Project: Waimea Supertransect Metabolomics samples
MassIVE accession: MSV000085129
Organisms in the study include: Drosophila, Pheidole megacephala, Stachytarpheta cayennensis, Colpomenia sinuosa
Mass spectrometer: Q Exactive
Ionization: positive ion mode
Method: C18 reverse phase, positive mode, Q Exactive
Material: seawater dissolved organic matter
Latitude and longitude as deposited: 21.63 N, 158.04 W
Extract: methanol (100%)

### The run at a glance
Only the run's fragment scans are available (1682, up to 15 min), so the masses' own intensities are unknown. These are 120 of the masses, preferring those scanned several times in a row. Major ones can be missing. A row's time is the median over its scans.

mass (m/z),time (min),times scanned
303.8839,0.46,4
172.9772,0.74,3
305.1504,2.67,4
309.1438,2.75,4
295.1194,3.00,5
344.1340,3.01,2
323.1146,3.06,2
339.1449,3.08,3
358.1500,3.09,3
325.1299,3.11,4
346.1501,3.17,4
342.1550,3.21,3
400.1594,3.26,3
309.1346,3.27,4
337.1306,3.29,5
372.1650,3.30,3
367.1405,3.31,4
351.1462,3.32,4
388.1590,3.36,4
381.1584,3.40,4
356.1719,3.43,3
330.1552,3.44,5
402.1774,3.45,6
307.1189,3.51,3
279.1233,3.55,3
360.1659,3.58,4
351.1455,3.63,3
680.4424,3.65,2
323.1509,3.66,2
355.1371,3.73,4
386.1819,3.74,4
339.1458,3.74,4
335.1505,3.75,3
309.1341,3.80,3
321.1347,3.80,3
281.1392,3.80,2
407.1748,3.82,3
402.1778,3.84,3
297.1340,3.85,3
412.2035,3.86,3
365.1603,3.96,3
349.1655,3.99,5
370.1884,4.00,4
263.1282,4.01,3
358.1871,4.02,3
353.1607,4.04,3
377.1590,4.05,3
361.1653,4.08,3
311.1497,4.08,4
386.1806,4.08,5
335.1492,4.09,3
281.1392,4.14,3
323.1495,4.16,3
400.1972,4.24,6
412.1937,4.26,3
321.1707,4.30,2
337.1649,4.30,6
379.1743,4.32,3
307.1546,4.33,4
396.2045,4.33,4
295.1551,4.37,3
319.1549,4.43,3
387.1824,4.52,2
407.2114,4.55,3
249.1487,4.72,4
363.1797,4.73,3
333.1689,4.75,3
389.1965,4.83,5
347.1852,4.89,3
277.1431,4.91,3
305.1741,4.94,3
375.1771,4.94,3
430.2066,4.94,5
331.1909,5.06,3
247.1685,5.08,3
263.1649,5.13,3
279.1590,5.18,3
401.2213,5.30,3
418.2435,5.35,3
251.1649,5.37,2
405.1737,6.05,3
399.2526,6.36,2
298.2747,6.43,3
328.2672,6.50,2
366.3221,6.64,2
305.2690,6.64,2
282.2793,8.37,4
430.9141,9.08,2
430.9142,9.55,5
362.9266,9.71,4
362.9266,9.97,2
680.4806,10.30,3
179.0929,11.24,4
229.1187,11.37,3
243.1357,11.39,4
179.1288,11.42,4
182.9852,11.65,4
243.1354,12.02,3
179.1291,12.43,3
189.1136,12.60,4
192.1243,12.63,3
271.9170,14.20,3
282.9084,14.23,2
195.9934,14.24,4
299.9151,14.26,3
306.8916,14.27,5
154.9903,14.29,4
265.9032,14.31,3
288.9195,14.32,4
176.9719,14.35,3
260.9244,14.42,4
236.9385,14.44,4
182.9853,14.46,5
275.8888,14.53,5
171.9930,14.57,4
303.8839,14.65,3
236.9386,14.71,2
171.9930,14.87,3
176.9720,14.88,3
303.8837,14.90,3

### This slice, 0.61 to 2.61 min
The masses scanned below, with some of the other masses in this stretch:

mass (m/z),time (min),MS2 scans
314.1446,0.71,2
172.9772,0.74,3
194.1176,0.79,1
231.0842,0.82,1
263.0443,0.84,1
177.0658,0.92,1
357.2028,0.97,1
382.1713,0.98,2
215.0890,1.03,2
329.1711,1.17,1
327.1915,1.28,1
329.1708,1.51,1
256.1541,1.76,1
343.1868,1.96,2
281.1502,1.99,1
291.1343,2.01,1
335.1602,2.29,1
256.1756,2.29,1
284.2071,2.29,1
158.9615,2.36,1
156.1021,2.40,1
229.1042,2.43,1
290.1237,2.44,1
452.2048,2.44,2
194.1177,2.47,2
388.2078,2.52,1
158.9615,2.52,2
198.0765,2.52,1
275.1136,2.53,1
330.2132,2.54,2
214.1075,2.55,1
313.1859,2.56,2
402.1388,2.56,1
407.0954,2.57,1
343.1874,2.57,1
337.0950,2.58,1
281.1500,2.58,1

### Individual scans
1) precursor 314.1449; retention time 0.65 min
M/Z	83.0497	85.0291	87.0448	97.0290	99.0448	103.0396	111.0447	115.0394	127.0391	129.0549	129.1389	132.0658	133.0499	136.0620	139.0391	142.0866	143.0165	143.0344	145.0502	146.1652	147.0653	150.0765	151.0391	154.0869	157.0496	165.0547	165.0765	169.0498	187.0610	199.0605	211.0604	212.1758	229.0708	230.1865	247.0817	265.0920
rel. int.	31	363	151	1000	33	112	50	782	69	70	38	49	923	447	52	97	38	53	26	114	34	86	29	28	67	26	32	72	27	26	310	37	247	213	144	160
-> Composition C11H24NO9+; not identified further.
Peak formulas, by exact mass:
  85.0291 C4H5O2+
  87.0448 C4H7O2+
  97.0290 C5H5O2+
  103.0396 C4H7O3+
  111.0447 C6H7O2+
  115.0394 C5H7O3+
  127.0391 C6H7O3+
  129.0549 C6H9O3+
  133.0499 C5H9O4+
  139.0391 C7H7O3+
  143.0344 C6H7O4+
  150.0765 C5H12NO4+
  157.0496 C7H9O4+
  169.0498 C8H9O4+
  211.0604 C10H11O5+
  229.0708 C10H13O6+
  247.0817 C10H15O7+
  265.0920 C10H17O8+

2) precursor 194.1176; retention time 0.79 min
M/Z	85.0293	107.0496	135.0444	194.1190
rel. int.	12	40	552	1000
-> Composition C11H16NO2+; not identified further.
Peak formulas, by exact mass:
  107.0496 C7H7O+
  135.0444 C8H7O2+
  194.1190 precursor

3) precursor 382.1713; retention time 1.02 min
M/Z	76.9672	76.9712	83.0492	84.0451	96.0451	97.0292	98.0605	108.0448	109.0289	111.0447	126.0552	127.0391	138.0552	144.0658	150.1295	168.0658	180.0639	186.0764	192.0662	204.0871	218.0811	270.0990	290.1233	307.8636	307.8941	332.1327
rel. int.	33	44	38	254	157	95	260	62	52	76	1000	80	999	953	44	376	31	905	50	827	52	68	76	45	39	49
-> C15H28NO10+; most likely C15H27NO10 as [M+H]+. No structure assigned. Class: Organooxygen compounds.
Peak formulas, by exact mass:
  84.0451 C4H6NO+
  96.0451 C5H6NO+
  97.0292 C5H5O2+
  98.0605 C5H8NO+
  108.0448 C6H6NO+
  109.0289 C6H5O2+
  111.0447 C6H7O2+
  126.0552 C6H8NO2+
  127.0391 C6H7O3+
  138.0552 C7H8NO2+
  144.0658 C6H10NO3+
  168.0658 C8H10NO3+
  186.0764 C8H12NO4+
  192.0662 C10H10NO3+
  204.0871 C8H14NO5+
  218.0811 C12H12NO3+
  270.0990 C12H16NO6+
  290.1233 C12H20NO7+

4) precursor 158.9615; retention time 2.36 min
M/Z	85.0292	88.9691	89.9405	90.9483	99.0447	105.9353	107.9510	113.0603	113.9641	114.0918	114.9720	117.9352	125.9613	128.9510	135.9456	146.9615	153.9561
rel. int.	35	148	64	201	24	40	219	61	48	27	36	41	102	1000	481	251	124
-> Reads as salt cluster ion.

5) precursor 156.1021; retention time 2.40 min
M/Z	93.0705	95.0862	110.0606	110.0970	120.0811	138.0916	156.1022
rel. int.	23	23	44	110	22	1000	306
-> C8H14NO2+; most likely C8H13NO2 as [M+H]+. No structure assigned.
Peak formulas, by exact mass:
  110.0606 C6H8NO+
  110.0970 C7H12N+
  138.0916 C8H12NO+
  156.1022 precursor

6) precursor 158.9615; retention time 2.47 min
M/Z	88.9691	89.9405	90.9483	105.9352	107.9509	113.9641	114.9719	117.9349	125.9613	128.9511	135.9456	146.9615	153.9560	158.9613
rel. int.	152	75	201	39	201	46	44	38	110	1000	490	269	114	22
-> Reads as salt cluster ion.

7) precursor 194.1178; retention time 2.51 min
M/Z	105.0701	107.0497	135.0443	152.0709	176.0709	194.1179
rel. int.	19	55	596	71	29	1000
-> Tentatively (4-carboxyphenyl)methyl-trimethylazanium, C[N+](C)(C)Cc1ccc(C(=O)O)cc1 or a related isomer (C11H16NO2, [M]+).
Possible structures for C11H16NO2 [M]+ (probability):
  0.33 (4-carboxyphenyl)methyl-trimethylazanium, C[N+](C)(C)Cc1ccc(C(=O)O)cc1
  0.06 (3-carboxyphenyl)methyl-trimethylazanium, C[N+](C)(C)Cc1cccc(C(=O)O)c1
  0.61 none of these
Peak formulas, by exact mass:
  107.0497 C7H7O+
  135.0443 C8H7O2+
  152.0709 C8H10NO2+
  194.1179 precursor

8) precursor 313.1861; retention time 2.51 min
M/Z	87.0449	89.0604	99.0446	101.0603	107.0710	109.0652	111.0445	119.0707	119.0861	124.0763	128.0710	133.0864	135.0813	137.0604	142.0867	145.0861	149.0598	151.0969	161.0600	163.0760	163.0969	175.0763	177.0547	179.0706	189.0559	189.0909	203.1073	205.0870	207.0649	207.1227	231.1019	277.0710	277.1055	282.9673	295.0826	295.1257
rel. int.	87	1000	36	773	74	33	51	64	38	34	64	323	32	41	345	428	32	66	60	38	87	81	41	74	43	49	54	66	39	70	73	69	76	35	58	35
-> C13H29O8+; most likely C13H28O8 as [M+H]+. No structure assigned.
Peak formulas, by exact mass:
  87.0449 C4H7O2+
  89.0604 C4H9O2+
  101.0603 C5H9O2+
  107.0710 C4H11O3+
  111.0445 C6H7O2+
  119.0707 C5H11O3+
  133.0864 C6H13O3+
  137.0604 C8H9O2+
  145.0861 C7H13O3+
  151.0969 C6H15O4+
  161.0600 C10H9O2+
  163.0969 C7H15O4+
  207.1227 C9H19O5+

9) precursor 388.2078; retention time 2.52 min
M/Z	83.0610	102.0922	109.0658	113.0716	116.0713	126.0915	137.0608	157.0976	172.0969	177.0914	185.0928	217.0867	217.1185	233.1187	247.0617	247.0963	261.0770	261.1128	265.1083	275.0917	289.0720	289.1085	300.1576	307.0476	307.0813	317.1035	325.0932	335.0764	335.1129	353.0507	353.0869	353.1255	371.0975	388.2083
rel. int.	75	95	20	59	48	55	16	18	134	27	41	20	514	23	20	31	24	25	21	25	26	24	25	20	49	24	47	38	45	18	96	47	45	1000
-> Low-mass fragments fit 116.0713 C5H10NO2+, 113.0716 C5H9N2O+, 102.0922 C5H12NO+, 83.0610 C4H7N2+. Formula candidates: C17H30N3O7+ 0.09. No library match.

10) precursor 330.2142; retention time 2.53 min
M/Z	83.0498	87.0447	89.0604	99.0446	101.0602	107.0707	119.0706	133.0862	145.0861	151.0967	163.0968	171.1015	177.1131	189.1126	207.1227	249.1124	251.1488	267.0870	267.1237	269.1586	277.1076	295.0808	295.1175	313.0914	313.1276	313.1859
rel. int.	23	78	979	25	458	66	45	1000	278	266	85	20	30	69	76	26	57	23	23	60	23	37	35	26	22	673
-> Comes out with scan 8, and the two masses fit one molecule, C13H28O8, as [M+H]+ there and [M+NH4]+ here. So this ion is probably C13H32NO8+.
Possible structures for C13H28O8 [M+NH4]+ (probability):
  0.07 OCCOCCOCCOCC(O)COCCOCCO (in silico)
  0.04 OCCOCCOCCOCCOCC(O)COCCO (in silico)
  0.03 pentaerythritol ethoxylate (3/4 EO/OH), OCCOCC(COCCO)(COCCO)COCCO
  0.86 none of these
Peak formulas, by exact mass:
  87.0447 C4H7O2+
  89.0604 C4H9O2+
  101.0602 C5H9O2+
  107.0707 C4H11O3+
  119.0706 C5H11O3+
  133.0862 C6H13O3+
  145.0861 C7H13O3+
  151.0967 C6H15O4+
  163.0968 C7H15O4+
  251.1488 C11H23O6+
  313.1859 C13H29O8+

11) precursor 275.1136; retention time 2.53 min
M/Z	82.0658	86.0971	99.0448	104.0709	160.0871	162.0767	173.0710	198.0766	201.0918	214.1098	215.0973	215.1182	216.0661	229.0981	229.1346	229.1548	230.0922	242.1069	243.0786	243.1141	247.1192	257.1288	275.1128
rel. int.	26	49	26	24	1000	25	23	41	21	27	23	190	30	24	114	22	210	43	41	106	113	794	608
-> Tentative composition C12H19O7+. This scan alone may not settle the call.

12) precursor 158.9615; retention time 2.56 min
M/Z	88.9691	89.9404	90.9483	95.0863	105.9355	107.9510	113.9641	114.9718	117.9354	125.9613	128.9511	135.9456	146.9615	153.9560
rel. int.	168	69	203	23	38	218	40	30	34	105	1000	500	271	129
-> Reads as salt cluster ion.

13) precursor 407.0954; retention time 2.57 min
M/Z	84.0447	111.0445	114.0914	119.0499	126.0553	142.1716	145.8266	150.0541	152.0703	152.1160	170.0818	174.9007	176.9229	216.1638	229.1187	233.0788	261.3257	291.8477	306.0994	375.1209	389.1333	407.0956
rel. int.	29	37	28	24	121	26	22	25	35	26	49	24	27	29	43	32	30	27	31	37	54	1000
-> Composition C17H20NaO10+; not identified further. This ion alone may not settle the call.

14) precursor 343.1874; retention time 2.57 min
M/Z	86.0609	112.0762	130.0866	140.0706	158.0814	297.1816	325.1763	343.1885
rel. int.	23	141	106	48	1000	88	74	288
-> Formula candidates: C16H27N2O6+ 0.86. Top candidate: [M+H]+ of C16H26N2O6. Assuming C16H27N2O6+: peaks explained: 325.1763 C16H25N2O5+, 297.1816 C15H25N2O4+, 158.0814 C7H12NO3+, 140.0706 C7H10NO2+, 130.0866 C6H12NO2+, 112.0762 C6H10NO+. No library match.

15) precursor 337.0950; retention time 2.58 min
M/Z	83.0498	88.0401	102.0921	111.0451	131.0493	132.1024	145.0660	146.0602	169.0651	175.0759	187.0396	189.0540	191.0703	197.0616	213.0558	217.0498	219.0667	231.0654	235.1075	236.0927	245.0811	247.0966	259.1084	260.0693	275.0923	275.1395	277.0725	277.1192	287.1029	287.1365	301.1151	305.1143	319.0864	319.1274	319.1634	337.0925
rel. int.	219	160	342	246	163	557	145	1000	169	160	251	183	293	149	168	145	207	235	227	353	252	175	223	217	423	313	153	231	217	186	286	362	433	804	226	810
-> Tentative composition C16H18ClN2O4+.
Peak formulas, by exact mass:
  83.0498 C5H7O+
  88.0401 C3H6NO2+
  102.0921 C5H12NO+
  111.0451 C6H7O2+
  131.0493 C9H7O+
  132.1024 C6H14NO2+
  145.0660 C10H9O+
  146.0602 C9H8NO+
  169.0651 C12H9O+
  175.0759 C11H11O2+
  187.0396 C11H7O3+
  191.0703 C11H11O3+
  197.0616 C13H9O2+
  213.0558 C13H9O3+
  217.0498 C12H9O4+
  219.0667 C12H11O4+
  231.0654 C13H11O4+
  235.1075 C12H15N2O3+
  236.0927 C12H14NO4+
  245.0811 C14H13O4+
  247.0966 C14H15O4+
  259.1084 C14H15N2O3+
  260.0693 C11H15ClNO4+
  277.1192 C14H17N2O4+
  287.1029 C15H15N2O4+
  319.0864 C16H16ClN2O3+
  337.0925 precursor

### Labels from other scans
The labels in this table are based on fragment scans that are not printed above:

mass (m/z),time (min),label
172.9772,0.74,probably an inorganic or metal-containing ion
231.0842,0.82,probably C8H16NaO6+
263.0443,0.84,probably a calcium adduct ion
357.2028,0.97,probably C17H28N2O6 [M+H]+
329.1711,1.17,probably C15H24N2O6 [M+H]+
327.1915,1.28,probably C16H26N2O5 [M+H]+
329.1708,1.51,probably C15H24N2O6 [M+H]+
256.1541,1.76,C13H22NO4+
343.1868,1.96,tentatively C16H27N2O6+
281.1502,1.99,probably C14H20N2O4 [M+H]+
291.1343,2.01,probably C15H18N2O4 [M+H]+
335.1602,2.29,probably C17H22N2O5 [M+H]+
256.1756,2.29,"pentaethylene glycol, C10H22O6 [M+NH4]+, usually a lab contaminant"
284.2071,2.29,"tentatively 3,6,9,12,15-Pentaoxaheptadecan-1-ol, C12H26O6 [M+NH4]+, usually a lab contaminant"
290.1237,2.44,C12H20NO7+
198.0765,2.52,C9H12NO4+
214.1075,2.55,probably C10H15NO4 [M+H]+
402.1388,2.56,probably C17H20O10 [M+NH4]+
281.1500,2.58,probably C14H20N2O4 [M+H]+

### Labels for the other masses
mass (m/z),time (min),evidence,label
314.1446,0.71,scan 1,C11H24NO9+
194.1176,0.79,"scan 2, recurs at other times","C11H16NO2+ (perhaps background, or a peak's tail)"
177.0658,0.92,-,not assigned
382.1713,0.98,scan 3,probably C15H27NO10 [M+H]+
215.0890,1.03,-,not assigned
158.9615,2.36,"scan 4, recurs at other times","probably a salt cluster ion (perhaps background, or a peak's tail)"
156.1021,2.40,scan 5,probably C8H13NO2 [M+H]+
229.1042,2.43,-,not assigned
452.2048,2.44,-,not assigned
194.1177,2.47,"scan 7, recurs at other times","tentatively (4-carboxyphenyl)methyl-trimethylazanium or an isomer, C11H16NO2 [M]+, usually a lab contaminant (perhaps background, or a peak's tail)"
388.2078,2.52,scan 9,not assigned
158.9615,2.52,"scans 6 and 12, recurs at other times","probably a salt cluster ion (perhaps background, or a peak's tail)"
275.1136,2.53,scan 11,tentatively C12H19O7+
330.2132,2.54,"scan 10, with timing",probably [M+NH4]+ of the molecule that gives 313.1859 (C13H28O8)
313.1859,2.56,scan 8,probably C13H28O8 [M+H]+
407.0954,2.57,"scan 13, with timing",probably [M+Na]+ of the molecule that gives 402.1388 (C17H20O10)
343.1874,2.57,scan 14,not assigned
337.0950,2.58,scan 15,tentatively C16H18ClN2O4+

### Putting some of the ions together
- At 2.56 min, 2 masses probably come from one molecule, C13H28O8: 313.1859 [M+H]+ and 330.2132 [M+NH4]+.
- At 2.56 min, 2 masses probably come from one molecule, C17H20O10: 402.1388 [M+NH4]+ and 407.0954 [M+Na]+.